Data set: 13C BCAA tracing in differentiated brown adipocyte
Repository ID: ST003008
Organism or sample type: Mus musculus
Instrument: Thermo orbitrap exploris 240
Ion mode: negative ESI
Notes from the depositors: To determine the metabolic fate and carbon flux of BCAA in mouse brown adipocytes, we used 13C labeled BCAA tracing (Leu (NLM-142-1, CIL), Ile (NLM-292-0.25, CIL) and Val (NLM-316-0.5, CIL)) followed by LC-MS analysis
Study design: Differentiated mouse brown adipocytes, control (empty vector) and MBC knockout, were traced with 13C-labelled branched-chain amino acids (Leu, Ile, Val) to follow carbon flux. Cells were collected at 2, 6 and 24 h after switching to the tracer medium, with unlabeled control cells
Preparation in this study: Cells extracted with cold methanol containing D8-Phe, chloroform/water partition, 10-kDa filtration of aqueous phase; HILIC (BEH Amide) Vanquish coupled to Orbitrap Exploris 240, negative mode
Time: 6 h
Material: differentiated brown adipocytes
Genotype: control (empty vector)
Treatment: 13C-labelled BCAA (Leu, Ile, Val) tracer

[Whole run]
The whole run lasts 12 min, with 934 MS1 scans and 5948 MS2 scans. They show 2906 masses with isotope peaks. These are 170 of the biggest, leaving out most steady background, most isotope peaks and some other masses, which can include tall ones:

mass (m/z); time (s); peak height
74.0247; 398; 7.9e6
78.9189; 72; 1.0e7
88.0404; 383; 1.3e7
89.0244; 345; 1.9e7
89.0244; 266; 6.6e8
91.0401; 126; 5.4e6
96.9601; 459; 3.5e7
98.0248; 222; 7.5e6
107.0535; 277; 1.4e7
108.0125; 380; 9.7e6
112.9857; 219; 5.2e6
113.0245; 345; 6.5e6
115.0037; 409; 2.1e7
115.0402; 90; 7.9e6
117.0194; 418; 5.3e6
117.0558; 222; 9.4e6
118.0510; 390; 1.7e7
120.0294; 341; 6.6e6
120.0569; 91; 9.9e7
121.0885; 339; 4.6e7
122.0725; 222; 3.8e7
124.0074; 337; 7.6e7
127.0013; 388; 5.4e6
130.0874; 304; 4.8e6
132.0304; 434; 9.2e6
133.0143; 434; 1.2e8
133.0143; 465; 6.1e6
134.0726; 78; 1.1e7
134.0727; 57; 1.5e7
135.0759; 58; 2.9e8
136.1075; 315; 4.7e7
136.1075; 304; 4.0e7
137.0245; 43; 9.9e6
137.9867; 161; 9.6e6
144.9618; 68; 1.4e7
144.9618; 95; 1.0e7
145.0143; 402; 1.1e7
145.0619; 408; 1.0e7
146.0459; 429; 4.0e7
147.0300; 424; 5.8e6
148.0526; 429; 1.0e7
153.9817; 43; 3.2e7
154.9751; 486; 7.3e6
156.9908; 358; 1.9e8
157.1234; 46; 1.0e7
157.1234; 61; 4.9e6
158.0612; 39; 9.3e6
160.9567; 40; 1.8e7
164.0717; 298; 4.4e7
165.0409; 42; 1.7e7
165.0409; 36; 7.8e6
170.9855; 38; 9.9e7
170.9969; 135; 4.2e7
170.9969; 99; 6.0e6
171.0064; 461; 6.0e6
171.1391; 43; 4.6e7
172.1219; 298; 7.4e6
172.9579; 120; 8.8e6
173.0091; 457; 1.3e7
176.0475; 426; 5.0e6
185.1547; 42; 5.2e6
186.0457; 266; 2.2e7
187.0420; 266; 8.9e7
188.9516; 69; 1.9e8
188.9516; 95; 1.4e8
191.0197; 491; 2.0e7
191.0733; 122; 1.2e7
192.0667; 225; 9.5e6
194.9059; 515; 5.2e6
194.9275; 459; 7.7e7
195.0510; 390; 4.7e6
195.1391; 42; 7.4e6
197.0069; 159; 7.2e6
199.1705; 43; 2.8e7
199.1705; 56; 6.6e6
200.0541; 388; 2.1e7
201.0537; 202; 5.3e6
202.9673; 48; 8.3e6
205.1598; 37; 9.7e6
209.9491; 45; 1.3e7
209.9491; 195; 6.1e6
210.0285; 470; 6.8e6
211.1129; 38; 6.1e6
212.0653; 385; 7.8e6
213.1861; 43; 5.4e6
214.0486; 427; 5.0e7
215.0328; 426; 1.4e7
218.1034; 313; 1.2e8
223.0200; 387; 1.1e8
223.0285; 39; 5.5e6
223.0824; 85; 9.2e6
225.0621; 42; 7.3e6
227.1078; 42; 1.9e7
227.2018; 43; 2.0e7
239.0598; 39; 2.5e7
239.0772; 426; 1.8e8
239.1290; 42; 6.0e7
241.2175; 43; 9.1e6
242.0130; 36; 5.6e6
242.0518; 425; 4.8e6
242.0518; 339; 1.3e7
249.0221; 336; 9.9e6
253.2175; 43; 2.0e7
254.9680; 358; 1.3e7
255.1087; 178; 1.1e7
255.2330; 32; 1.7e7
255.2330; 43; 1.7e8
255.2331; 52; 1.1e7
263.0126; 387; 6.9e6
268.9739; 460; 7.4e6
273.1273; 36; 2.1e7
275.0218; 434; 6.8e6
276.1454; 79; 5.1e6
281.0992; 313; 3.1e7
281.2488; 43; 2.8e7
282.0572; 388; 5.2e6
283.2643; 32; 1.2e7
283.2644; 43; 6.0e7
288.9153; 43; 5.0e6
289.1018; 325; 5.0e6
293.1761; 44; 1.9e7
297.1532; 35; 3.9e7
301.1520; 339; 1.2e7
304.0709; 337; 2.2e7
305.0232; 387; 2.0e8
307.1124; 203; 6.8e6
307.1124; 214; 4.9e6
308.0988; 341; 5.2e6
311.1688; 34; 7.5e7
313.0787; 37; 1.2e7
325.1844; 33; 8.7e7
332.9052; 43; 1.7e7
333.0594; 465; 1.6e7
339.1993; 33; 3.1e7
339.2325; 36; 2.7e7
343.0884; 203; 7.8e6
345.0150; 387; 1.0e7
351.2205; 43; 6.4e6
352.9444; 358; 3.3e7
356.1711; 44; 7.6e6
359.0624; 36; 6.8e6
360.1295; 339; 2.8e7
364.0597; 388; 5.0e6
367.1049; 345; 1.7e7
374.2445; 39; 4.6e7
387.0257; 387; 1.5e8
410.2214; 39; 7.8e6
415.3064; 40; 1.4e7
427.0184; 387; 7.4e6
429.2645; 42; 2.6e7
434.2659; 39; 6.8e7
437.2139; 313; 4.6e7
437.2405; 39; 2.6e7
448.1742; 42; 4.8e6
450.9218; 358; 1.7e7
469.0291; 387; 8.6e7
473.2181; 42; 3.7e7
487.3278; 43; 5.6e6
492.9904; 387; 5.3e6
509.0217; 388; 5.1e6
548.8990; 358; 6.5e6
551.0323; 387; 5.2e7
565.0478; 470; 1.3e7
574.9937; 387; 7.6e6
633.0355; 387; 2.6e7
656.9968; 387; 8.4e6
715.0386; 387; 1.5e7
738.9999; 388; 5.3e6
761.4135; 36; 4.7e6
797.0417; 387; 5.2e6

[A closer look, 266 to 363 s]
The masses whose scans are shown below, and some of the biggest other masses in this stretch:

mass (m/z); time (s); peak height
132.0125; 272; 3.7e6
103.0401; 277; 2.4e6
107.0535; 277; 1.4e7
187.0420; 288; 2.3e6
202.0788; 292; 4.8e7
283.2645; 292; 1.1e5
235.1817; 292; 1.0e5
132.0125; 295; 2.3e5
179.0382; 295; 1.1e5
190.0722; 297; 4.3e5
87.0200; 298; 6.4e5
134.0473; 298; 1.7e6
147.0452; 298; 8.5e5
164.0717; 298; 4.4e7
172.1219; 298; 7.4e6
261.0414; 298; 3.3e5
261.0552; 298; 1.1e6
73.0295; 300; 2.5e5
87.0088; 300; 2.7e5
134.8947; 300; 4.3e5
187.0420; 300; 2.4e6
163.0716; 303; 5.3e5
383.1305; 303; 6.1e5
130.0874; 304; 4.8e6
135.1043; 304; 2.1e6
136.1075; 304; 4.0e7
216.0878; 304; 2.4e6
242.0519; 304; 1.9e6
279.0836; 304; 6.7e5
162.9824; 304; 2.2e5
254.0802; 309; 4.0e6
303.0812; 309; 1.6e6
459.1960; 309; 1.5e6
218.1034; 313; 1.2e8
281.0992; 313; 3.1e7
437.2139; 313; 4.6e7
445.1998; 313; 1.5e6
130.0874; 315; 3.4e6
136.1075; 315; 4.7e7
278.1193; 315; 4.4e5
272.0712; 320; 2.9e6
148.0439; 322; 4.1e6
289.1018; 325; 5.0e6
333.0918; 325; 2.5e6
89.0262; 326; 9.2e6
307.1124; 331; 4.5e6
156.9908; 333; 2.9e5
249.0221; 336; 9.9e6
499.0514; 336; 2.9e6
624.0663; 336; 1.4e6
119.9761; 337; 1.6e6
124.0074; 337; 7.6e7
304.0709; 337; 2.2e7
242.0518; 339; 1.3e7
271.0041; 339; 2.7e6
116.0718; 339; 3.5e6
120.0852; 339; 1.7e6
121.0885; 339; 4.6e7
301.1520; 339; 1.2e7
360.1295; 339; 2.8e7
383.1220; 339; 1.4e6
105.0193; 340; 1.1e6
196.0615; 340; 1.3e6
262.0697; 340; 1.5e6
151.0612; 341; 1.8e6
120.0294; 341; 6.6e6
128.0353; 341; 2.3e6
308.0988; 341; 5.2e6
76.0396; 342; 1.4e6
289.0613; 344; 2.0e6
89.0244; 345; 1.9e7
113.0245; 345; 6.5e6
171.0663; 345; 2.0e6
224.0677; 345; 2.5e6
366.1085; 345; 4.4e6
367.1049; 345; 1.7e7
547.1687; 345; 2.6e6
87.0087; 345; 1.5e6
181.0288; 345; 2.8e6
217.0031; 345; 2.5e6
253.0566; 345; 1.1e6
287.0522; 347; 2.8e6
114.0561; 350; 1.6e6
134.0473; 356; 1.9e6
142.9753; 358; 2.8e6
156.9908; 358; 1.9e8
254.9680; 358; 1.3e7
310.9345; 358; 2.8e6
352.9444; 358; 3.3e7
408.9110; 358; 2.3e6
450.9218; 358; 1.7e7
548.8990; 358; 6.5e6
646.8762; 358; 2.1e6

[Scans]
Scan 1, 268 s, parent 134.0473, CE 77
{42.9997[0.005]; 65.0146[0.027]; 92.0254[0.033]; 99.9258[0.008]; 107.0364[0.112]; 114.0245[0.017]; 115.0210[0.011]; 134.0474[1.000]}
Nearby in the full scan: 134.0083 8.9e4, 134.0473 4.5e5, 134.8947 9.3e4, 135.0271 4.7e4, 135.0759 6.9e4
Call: C5H5N5, seen as [M-H]-; assigned to Adenine, Nc1nc[nH]c2ncnc1-2. (p = 0.93).
Annotated peaks: 134.0474 C5H4N5- precursor; 107.0364 C4H3N4- (loss of HCN); 92.0254 C4H2N3- (loss of CH2N2); 65.0146 C3HN2- (loss of C2H3N3)
Ranked candidates for C5H5N5 [M-H]-: Adenine, Nc1nc[nH]c2ncnc1-2, p=93%; none of these, p=7%

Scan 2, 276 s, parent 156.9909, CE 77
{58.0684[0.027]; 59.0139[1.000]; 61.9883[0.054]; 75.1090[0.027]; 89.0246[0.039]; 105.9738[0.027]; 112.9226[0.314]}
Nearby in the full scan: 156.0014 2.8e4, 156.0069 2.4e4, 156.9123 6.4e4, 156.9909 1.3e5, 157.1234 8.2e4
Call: Losses from the precursor: H3PO4 to 59.0139. Low-mass fragments fit 59.0139 C2H3O2-. No confident formula. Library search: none. The spectrum may be mixed.

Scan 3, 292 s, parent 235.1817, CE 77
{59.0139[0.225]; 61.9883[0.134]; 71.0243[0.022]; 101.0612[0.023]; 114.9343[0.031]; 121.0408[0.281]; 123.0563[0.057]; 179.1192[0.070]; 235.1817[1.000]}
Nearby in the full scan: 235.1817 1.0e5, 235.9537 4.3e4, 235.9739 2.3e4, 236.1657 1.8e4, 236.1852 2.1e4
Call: Losses from the precursor: C4H8 to 179.1192. Low-mass fragments fit 123.0563 C6H7N2O-. No confident formula. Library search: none.

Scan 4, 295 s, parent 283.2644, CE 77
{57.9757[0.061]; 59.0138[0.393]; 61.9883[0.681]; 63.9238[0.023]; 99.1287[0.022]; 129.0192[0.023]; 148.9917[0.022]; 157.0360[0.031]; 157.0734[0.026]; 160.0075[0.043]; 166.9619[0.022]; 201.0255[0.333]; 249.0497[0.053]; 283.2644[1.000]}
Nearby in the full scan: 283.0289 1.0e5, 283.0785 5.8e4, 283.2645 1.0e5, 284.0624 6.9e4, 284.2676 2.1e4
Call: Ion formula probably C18H35O2-. The spectrum may be mixed.

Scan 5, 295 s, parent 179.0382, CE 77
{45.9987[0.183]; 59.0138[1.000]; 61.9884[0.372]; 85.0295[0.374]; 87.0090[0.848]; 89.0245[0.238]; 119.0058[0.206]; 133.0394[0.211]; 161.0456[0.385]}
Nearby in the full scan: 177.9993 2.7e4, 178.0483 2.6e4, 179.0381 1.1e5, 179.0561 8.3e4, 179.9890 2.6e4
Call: Low-mass fragments fit 89.0245 C3H5O3-, 87.0090 C3H3O3-, 85.0295 C4H5O2-, 59.0138 C2H3O2-. Commonly read as 89.0245 (lactate), though other structures fit. No confident formula. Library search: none. The spectrum may be mixed.

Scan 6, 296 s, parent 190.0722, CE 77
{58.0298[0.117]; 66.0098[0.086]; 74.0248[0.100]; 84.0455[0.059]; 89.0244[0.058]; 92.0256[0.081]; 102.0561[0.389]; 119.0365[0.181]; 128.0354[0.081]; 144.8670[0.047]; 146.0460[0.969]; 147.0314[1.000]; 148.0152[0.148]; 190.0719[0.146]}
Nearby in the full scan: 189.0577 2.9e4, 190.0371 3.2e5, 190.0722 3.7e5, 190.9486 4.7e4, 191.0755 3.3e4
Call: Ion formula C7H12NO5-; adduct and structure open. (p = 0.99). Class: Carboxylic acids and derivatives.
Annotated peaks: 190.0719 C7H12NO5- precursor; 146.0460 C5H8NO4- (loss of C2H4O); 128.0354 C5H6NO3- (loss of C2H6O2); 102.0561 C4H8NO2- (loss of C3H4O3); 89.0244 C3H5O3-; 84.0455 C4H6NO-; 74.0248 C2H4NO2-; 58.0298 C2H4NO-

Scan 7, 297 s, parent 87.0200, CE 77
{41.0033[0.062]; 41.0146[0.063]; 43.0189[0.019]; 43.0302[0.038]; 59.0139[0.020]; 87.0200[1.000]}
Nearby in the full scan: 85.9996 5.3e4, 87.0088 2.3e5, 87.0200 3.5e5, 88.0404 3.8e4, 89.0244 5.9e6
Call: Ion formula C2H3N2O2-; adduct and structure open.

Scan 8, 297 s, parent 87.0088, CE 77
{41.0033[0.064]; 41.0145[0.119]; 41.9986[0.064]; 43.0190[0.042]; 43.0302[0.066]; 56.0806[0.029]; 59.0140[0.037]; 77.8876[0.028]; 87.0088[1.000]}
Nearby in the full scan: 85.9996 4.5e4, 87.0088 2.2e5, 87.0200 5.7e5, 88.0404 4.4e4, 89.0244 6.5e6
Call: Ion formula C3H3O3-; adduct and structure open. The spectrum may be mixed.

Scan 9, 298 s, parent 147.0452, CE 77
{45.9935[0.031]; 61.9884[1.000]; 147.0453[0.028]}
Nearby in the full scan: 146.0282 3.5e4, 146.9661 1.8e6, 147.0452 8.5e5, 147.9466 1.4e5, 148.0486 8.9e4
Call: Ion formula probably C9H7O2-. Much of the strong signal is not assigned to this ion. The spectrum may be mixed.

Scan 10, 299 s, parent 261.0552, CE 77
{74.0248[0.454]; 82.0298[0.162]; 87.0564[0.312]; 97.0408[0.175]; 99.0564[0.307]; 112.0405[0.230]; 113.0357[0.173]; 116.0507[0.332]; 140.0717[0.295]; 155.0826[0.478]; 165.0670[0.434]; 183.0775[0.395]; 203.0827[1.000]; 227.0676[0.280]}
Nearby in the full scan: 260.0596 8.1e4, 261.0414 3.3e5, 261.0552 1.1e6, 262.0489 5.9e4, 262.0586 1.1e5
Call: Ion C9H13N2O5S-, likely [M-H]- of C9H14N2O5S; structure open. (p = 0.96). Class: Carboxylic acids and derivatives.
Annotated peaks: 227.0676 C9H11N2O5- (loss of H2S); 183.0775 C8H11N2O3- (loss of CH2O2S); 165.0670 C8H9N2O2- (loss of CH4O3S); 155.0826 C7H11N2O2-; 140.0717 C7H10NO2-; 116.0507 C8H6N-; 113.0357 C4H5N2O2-; 112.0405 C5H6NO2-; 99.0564 C4H7N2O-; 97.0408 C4H5N2O-; 87.0564 C3H7N2O-; 82.0298 C4H4NO-; 74.0248 C2H4NO2-
Ranked candidates for C9H14N2O5S [M-H]-: O=CCCC(=O)NC(CS)C(=O)NCC(=O)O (in silico), p=18%; none of these, p=82%

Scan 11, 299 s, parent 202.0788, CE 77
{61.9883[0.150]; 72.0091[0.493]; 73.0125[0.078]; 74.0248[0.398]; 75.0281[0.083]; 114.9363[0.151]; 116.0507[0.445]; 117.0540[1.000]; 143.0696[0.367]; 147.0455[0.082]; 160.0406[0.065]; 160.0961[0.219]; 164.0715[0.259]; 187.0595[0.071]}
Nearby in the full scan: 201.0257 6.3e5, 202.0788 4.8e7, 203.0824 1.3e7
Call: No confident formula. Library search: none.

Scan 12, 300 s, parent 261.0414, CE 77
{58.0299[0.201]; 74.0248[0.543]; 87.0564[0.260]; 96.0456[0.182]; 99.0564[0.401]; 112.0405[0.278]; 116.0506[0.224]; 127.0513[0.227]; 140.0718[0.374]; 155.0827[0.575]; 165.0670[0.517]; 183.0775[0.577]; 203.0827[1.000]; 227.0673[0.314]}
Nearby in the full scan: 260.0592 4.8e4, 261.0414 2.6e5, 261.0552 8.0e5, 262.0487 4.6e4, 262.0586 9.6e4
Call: Low-mass fragments fit 127.0513 C5H7N2O2-, 112.0405 C5H6NO2-, 99.0564 C4H7N2O-, 96.0456 C5H6NO-, 87.0564 C3H7N2O-, 74.0248 C2H4NO2-, 58.0299 C2H4NO-. Commonly read as 74.0248 (glycinate), though other structures fit. No confident formula. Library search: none. The spectrum may be mixed.

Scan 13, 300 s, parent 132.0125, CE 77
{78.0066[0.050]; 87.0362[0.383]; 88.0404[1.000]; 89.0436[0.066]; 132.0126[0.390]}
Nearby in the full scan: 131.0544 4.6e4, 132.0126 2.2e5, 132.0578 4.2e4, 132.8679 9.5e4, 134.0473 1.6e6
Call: Ion formula probably C4H6NO2S-. (p = 0.81).
Annotated peaks: 132.0126 C4H6NO2S- precursor; 88.0404 C3H6NO2- (loss of CS)

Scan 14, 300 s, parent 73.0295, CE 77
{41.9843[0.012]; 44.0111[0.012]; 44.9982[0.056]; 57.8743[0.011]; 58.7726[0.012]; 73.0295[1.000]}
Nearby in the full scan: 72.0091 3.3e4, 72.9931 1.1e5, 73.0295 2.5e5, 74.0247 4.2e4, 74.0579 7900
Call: Ion formula C3H5O2-; adduct and structure open. (p = 1.00).
Annotated peaks: 73.0295 C3H5O2- precursor; 44.9982 CHO2- (loss of C2H4)
Ranked candidates for C3H6O2 [M-H]-: propionate, CCC(=O)O, p=28%; none of these, p=72%

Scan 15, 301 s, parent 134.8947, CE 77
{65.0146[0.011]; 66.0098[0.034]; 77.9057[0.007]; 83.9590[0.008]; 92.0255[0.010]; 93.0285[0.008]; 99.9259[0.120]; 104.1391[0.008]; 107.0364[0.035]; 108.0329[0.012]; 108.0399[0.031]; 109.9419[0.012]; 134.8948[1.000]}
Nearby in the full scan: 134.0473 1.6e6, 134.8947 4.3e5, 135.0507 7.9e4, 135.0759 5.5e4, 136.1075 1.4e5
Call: No confident formula. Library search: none.

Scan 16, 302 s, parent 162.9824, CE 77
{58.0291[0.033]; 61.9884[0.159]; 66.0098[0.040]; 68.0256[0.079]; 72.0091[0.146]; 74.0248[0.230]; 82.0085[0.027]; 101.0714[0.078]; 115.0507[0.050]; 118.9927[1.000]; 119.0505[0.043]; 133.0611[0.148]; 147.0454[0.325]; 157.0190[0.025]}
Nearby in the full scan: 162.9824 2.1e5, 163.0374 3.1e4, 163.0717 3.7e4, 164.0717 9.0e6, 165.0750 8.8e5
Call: Ion formula probably C3F5O2-. Much of the strong signal is not assigned to this ion.

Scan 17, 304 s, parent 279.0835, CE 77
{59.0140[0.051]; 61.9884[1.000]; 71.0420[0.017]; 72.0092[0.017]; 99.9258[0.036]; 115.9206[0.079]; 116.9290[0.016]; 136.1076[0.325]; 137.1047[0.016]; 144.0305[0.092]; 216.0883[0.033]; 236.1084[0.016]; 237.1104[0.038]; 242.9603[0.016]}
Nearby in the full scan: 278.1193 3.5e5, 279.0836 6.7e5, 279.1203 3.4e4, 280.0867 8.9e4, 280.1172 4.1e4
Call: Ion formula probably C9H15N2O8-. (p = 0.57).
Annotated peaks: 144.0305 C5H6NO4-; 59.0140 C2H3O2-

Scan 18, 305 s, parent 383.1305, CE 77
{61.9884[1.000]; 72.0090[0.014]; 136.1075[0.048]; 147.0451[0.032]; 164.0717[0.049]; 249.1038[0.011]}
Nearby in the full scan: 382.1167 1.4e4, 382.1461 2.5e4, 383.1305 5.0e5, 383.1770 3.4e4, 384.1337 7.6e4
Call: Formula candidates: C13H23N2O11- 0.83. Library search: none.

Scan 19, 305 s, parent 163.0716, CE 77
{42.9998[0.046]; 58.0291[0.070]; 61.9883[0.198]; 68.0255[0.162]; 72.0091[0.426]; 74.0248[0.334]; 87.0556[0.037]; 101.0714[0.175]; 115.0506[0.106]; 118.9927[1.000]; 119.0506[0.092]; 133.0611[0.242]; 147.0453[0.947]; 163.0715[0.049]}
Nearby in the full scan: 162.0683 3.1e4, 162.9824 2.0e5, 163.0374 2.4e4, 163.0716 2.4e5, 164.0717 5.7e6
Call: Losses from the precursor: C3H9NO2 to 72.0091. Low-mass fragments fit 74.0248 C2H4NO2-, 72.0091 C2H2NO2-, 68.0255 C2H2N3-. Commonly read as 74.0248 (glycinate), though other structures fit. No confident formula. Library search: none. The spectrum may be mixed.

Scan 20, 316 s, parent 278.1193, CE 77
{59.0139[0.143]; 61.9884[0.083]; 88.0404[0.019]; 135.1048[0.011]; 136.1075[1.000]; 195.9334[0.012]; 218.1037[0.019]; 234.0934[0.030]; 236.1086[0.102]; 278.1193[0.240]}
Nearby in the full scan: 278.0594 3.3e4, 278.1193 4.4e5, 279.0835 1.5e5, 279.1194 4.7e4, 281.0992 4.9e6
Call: Losses from the precursor: C2H2O to 236.1086. Low-mass fragments fit 59.0139 C2H3O2-. No confident formula. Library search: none.

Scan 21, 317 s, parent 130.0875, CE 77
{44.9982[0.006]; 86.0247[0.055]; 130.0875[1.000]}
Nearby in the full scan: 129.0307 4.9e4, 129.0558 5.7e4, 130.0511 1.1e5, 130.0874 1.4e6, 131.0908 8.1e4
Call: Ion formula C6H12NO2-; adduct and structure open. (p = 1.00). Class: Carboxylic acids and derivatives. Possibly formed in the source.
Annotated peaks: 130.0875 C6H12NO2- precursor; 86.0247 C3H4NO2- (loss of C3H8); 44.9982 CHO2- (loss of C5H11N)

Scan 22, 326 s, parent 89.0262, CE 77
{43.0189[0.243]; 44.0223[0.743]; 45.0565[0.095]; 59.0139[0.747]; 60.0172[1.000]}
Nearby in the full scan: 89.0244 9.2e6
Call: Low-mass fragments fit 59.0139 C2H3O2-, 43.0189 C2H3O-. No confident formula. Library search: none.

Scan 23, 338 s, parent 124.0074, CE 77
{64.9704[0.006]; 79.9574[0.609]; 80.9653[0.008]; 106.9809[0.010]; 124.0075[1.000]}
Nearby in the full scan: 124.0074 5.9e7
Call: C2H7NO3S, seen as [M-H]-; assigned to Taurine, NCCS(=O)(=O)O. (p = 0.97). Class: Organic sulfonic acids and derivatives.
Ranked candidates for C2H7NO3S [M-H]-: Taurine, NCCS(=O)(=O)O, p=97%; none of these, p=3%

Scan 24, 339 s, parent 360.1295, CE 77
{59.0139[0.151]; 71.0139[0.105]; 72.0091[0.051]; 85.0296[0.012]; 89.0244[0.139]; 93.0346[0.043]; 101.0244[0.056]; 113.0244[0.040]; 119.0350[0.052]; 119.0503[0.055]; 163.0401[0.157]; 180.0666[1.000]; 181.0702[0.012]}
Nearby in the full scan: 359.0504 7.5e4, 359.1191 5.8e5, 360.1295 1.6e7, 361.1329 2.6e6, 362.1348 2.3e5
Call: Level 4: C15H23NO9 | [M-H]-.
Annotated peaks: 180.0666 C9H10NO3-; 163.0401 C9H7O3-; 119.0503 C8H7O-; 119.0350 C4H7O4-; 113.0244 C5H5O3-; 101.0244 C4H5O3-; 93.0346 C6H5O-; 89.0244 C3H5O3-; 72.0091 C2H2NO2-; 71.0139 C3H3O2-; 59.0139 C2H3O2-

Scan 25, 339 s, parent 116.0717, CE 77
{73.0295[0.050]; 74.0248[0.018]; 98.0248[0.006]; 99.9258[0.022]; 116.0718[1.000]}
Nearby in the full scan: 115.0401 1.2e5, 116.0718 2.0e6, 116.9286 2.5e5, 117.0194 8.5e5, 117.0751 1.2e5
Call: Ion C5H10NO2-, likely [M-H]- of C5H11NO2; structure open. (p = 0.98). Class: Carboxylic acids and derivatives.
Annotated peaks: 116.0718 C5H10NO2- precursor; 74.0248 C2H4NO2- (loss of C3H6); 73.0295 C3H5O2- (loss of C2H5N)
Ranked candidates for C5H11NO2 [M-H]-: VALINE, CC(C)C(N)C(=O)O, p=10%; none of these, p=90%

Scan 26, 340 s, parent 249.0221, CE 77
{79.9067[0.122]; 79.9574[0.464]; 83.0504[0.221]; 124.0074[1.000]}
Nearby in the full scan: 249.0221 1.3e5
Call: Elutes with scan 23, and together they fit one molecule, C2H7NO3S, as [M-H]- there and [2M-H]- here. The ion is then C4H13N2O6S2-.
Annotated peaks: 124.0074 C2H6NO3S-

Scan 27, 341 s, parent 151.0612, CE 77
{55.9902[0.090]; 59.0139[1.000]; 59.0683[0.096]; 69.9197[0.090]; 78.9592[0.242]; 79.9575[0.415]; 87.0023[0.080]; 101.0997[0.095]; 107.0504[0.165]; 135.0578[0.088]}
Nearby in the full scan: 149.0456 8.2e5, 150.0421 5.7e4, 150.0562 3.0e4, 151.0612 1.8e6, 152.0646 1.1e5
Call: Ion formula C5H11O5-; adduct and structure open. (p = 1.00).
Annotated peaks: 59.0139 C2H3O2- (loss of C3H8O3)

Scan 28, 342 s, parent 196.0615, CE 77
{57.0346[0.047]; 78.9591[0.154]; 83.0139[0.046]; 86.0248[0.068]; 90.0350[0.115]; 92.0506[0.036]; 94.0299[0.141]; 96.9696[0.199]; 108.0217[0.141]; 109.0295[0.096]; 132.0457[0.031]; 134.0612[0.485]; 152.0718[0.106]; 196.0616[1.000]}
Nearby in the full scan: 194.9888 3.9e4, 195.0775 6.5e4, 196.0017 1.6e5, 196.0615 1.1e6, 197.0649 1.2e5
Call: Ion C9H10NO4-, likely [M-H]- of C9H11NO4; structure open. (p = 0.99).
Annotated peaks: 196.0616 C9H10NO4- precursor; 152.0718 C8H10NO2- (loss of CO2); 134.0612 C8H8NO- (loss of CH2O3); 132.0457 C8H6NO- (loss of CH2O2 + H2O); 109.0295 C6H5O2- (loss of C3H5NO2); 108.0217 C6H4O2-•; 94.0299 C5H4NO-; 92.0506 C6H6N-; 90.0350 C6H4N-; 86.0248 C3H4NO2-; 83.0139 C4H3O2-; 57.0346 C3H5O-
Ranked candidates for C9H11NO4 [M-H]-: O=C1C=CC2(O)CC(C(=O)O)NC2C1, p=14%; 3-aminotricyclo[2.2.1.02,6]heptane-1,3-dicarboxylic acid, NC1(C(=O)O)C2CC3C1C3(C(=O)O)C2, p=5%; 6-aminotricyclo[3.2.0.01,3]heptane-4,6-dicarboxylic acid, NC1(C(=O)O)CC23CC2C(C(=O)O)C13, p=3%; none of these, p=78%

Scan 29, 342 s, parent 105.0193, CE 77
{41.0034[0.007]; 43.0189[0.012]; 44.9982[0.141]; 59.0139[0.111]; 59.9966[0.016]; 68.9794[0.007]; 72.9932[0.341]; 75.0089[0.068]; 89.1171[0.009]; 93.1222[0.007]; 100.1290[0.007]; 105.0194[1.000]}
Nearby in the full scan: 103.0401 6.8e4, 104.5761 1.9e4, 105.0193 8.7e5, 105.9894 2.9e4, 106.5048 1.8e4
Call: Ion formula C3H5O4-; adduct and structure open. (p = 1.00). Class: Organooxygen compounds.
Annotated peaks: 105.0194 C3H5O4- precursor; 75.0089 C2H3O3- (loss of CH2O); 72.9932 C2HO3- (loss of CH4O); 59.0139 C2H3O2- (loss of CH2O2); 44.9982 CHO2- (loss of C2H4O2)

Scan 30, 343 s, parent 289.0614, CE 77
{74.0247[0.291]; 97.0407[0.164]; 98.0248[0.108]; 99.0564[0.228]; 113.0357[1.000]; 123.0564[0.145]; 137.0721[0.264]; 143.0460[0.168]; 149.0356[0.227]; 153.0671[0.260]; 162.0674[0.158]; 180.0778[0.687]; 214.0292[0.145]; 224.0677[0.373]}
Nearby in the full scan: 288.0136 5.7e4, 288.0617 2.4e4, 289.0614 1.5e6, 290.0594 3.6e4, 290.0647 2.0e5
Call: Ion formula C9H13N4O5S-; adduct and structure open. (p = 0.99). Class: Carboxylic acids and derivatives.
Annotated peaks: 224.0677 C9H10N3O4- (loss of H3NOS); 214.0292 C7H8N3O3S- (loss of C2H5NO2); 180.0778 C8H10N3O2-; 162.0674 C8H8N3O-; 153.0671 C7H9N2O2-; 149.0356 C7H5N2O2-; 143.0460 C5H7N2O3-; 137.0721 C7H9N2O-; 123.0564 C6H7N2O-; 113.0357 C4H5N2O2-; 99.0564 C4H7N2O-; 98.0248 C4H4NO2-; 97.0407 C4H5N2O-; 74.0247 C2H4NO2-

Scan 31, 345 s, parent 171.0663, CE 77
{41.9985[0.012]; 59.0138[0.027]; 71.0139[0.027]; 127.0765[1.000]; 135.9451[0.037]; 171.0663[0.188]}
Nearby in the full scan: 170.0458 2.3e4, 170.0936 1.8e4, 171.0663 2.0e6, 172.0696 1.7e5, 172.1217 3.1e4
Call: Ion C8H11O4-, likely [M-H]- of C8H12O4; structure open. (p = 0.99).
Annotated peaks: 171.0663 C8H11O4- precursor; 127.0765 C7H11O2- (loss of CO2)

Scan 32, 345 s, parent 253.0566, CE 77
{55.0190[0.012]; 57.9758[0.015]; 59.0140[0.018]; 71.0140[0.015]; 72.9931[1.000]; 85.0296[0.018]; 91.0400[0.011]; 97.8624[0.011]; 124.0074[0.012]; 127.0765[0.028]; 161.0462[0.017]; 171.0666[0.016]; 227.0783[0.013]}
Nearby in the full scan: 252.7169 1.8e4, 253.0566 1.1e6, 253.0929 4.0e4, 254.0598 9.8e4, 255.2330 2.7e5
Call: Ion formula C8H13O9-; adduct and structure open. (p = 0.98).
Annotated peaks: 72.9931 C2HO3-
Ranked candidates: [(2S,3S,4R)-2,3,4,5-tetrahydroxypentyl] 2-oxoacetate, O=CC(=O)OCC(O)C(O)C(O)CO as [M+HCOO]-, p=10%; O=C(O)C(O)OC1C(CO)OC(O)C(O)C1O as [M-H]-, p=5%; none of these, p=85%

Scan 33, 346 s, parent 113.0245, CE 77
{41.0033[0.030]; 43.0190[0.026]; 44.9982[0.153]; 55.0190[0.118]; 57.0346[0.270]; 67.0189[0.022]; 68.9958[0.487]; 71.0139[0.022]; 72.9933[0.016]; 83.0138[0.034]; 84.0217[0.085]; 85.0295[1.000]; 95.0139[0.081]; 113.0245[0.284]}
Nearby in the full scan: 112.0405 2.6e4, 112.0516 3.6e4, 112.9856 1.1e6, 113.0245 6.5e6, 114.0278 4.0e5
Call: Ion C5H5O3-, likely [M-H]- of C5H6O3; structure open. (p = 0.98).
Annotated peaks: 113.0245 C5H5O3- precursor; 95.0139 C5H3O2- (loss of H2O); 85.0295 C4H5O2- (loss of CO); 57.0346 C3H5O- (loss of C2O2); 55.0190 C3H3O- (loss of C2H2O2); 44.9982 CHO2- (loss of C4H4O)
Ranked candidates for C5H6O3 [M-H]-: CC1=C(O)C(=O)CO1, p=37%; 2-hydroxypent-2-enedial, O=CCC=C(O)C=O, p=12%; 2-hydroxy-5-methylfuran-3-one, CC1=CC(=O)C(O)O1, p=4%; none of these, p=47%

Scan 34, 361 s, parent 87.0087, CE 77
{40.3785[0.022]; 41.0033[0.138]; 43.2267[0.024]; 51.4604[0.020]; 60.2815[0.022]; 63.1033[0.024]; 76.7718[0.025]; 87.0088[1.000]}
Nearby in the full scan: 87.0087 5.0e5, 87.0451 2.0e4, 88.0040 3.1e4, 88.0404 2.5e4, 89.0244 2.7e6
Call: Ion formula C3H3O3-; adduct and structure open. A better scan would help confirm this. (p = 0.98).
Annotated peaks: 87.0088 C3H3O3- precursor; 41.0033 C2HO- (loss of CH2O2)

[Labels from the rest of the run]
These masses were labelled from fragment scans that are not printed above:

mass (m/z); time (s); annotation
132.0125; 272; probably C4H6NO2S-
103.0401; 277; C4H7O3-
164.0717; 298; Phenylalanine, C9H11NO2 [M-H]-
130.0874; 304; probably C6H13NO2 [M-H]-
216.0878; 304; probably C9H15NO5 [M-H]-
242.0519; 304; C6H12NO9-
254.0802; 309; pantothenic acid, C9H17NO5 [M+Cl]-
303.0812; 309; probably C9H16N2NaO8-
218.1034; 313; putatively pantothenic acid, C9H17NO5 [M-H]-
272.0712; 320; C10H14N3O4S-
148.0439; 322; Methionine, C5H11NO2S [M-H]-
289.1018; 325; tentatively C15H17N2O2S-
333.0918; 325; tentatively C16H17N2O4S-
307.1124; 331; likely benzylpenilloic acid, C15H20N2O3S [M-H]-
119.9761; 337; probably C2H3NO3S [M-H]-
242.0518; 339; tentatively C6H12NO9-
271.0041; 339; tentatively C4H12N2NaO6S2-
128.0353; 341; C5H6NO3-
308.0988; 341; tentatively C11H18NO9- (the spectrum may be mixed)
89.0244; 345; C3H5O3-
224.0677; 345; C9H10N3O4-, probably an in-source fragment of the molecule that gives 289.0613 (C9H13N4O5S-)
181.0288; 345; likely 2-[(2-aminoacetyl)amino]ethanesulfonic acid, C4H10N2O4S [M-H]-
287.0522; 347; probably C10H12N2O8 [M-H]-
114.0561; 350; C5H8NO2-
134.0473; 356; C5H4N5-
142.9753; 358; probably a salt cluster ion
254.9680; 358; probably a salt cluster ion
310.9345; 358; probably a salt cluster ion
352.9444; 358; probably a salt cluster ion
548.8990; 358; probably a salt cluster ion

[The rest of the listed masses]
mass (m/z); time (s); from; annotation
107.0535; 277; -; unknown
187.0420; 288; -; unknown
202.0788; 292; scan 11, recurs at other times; unknown (perhaps background, or a peak's tail)
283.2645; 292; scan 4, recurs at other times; tentatively C18H35O2- (the spectrum may be mixed) (perhaps background, or a peak's tail)
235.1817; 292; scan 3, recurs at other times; unknown (perhaps background, or a peak's tail)
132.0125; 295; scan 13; tentatively C4H6NO2S-
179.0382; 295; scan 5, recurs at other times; unknown (perhaps background, or a peak's tail)
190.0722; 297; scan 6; C7H12NO5-
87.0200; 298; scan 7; probably C2H3N2O2-
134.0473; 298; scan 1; Adenine, C5H5N5 [M-H]-
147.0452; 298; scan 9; tentatively C9H7O2- (the spectrum may be mixed)
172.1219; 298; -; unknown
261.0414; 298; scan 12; unknown
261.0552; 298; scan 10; probably C9H14N2O5S [M-H]-
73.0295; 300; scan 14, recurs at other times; C3H5O2- (perhaps background, or a peak's tail)
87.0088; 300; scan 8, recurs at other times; probably C3H3O3- (the spectrum may be mixed) (perhaps background, or a peak's tail)
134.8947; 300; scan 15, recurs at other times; unknown (perhaps background, or a peak's tail)
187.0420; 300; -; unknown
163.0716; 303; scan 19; unknown
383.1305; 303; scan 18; unknown
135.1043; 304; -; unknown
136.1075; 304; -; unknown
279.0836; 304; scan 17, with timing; probably [M+NO3]- of the molecule that gives 216.0878 (C9H15NO5)
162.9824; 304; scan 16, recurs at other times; tentatively C3F5O2- (the spectrum may be mixed) (perhaps background, or a peak's tail)
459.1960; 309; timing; probably [2M+Na-2H]- of the molecule that gives 254.0802 (pantothenic acid)
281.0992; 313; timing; probably [M+NO3]- of the molecule that gives 218.1034 (putatively pantothenic acid)
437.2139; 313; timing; probably [2M-H]- of the molecule that gives 218.1034 (putatively pantothenic acid)
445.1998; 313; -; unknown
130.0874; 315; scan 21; C6H12NO2-
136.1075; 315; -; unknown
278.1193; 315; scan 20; unknown
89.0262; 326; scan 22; unknown
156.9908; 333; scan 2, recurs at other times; unknown (perhaps background, or a peak's tail)
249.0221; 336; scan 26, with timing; probably [2M-H]- of the molecule that gives 124.0074 (Taurine)
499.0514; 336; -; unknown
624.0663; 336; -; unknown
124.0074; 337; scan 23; Taurine, C2H7NO3S [M-H]-
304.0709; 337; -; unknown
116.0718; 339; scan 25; probably C5H11NO2 [M-H]-
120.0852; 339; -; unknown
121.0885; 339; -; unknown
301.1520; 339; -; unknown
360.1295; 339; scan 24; probably C15H23NO9 [M-H]-
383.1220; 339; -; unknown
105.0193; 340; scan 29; C3H5O4-
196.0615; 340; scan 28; probably C9H11NO4 [M-H]-
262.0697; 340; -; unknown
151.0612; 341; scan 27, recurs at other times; C5H11O5- (perhaps background, or a peak's tail)
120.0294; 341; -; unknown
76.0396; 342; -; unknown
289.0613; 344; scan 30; C9H13N4O5S-
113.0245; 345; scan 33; probably C5H6O3 [M-H]-
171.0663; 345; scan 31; probably C8H12O4 [M-H]-
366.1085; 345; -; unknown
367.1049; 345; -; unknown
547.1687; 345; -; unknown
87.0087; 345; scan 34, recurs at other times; probably C3H3O3- (perhaps background, or a peak's tail)
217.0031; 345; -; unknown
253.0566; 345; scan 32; C8H13O9-
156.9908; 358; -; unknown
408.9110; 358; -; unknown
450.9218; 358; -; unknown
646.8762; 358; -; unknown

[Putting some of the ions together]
- At 304 s, 2 masses probably come from one molecule, C9H15NO5: 216.0878 [M-H]- and 279.0836 [M+NO3]-.
- At 309 s, 2 masses probably come from one molecule, pantothenic acid (C9H17NO5): 254.0802 [M+Cl]- and 459.1960 [2M+Na-2H]-.
- At 313 s, 3 masses probably come from one molecule, putatively pantothenic acid (C9H17NO5): 218.1034 [M-H]-, 281.0992 [M+NO3]- and 437.2139 [2M-H]-.
- At 337 s, 2 masses probably come from one molecule, Taurine (C2H7NO3S): 124.0074 [M-H]- and 249.0221 [2M-H]-.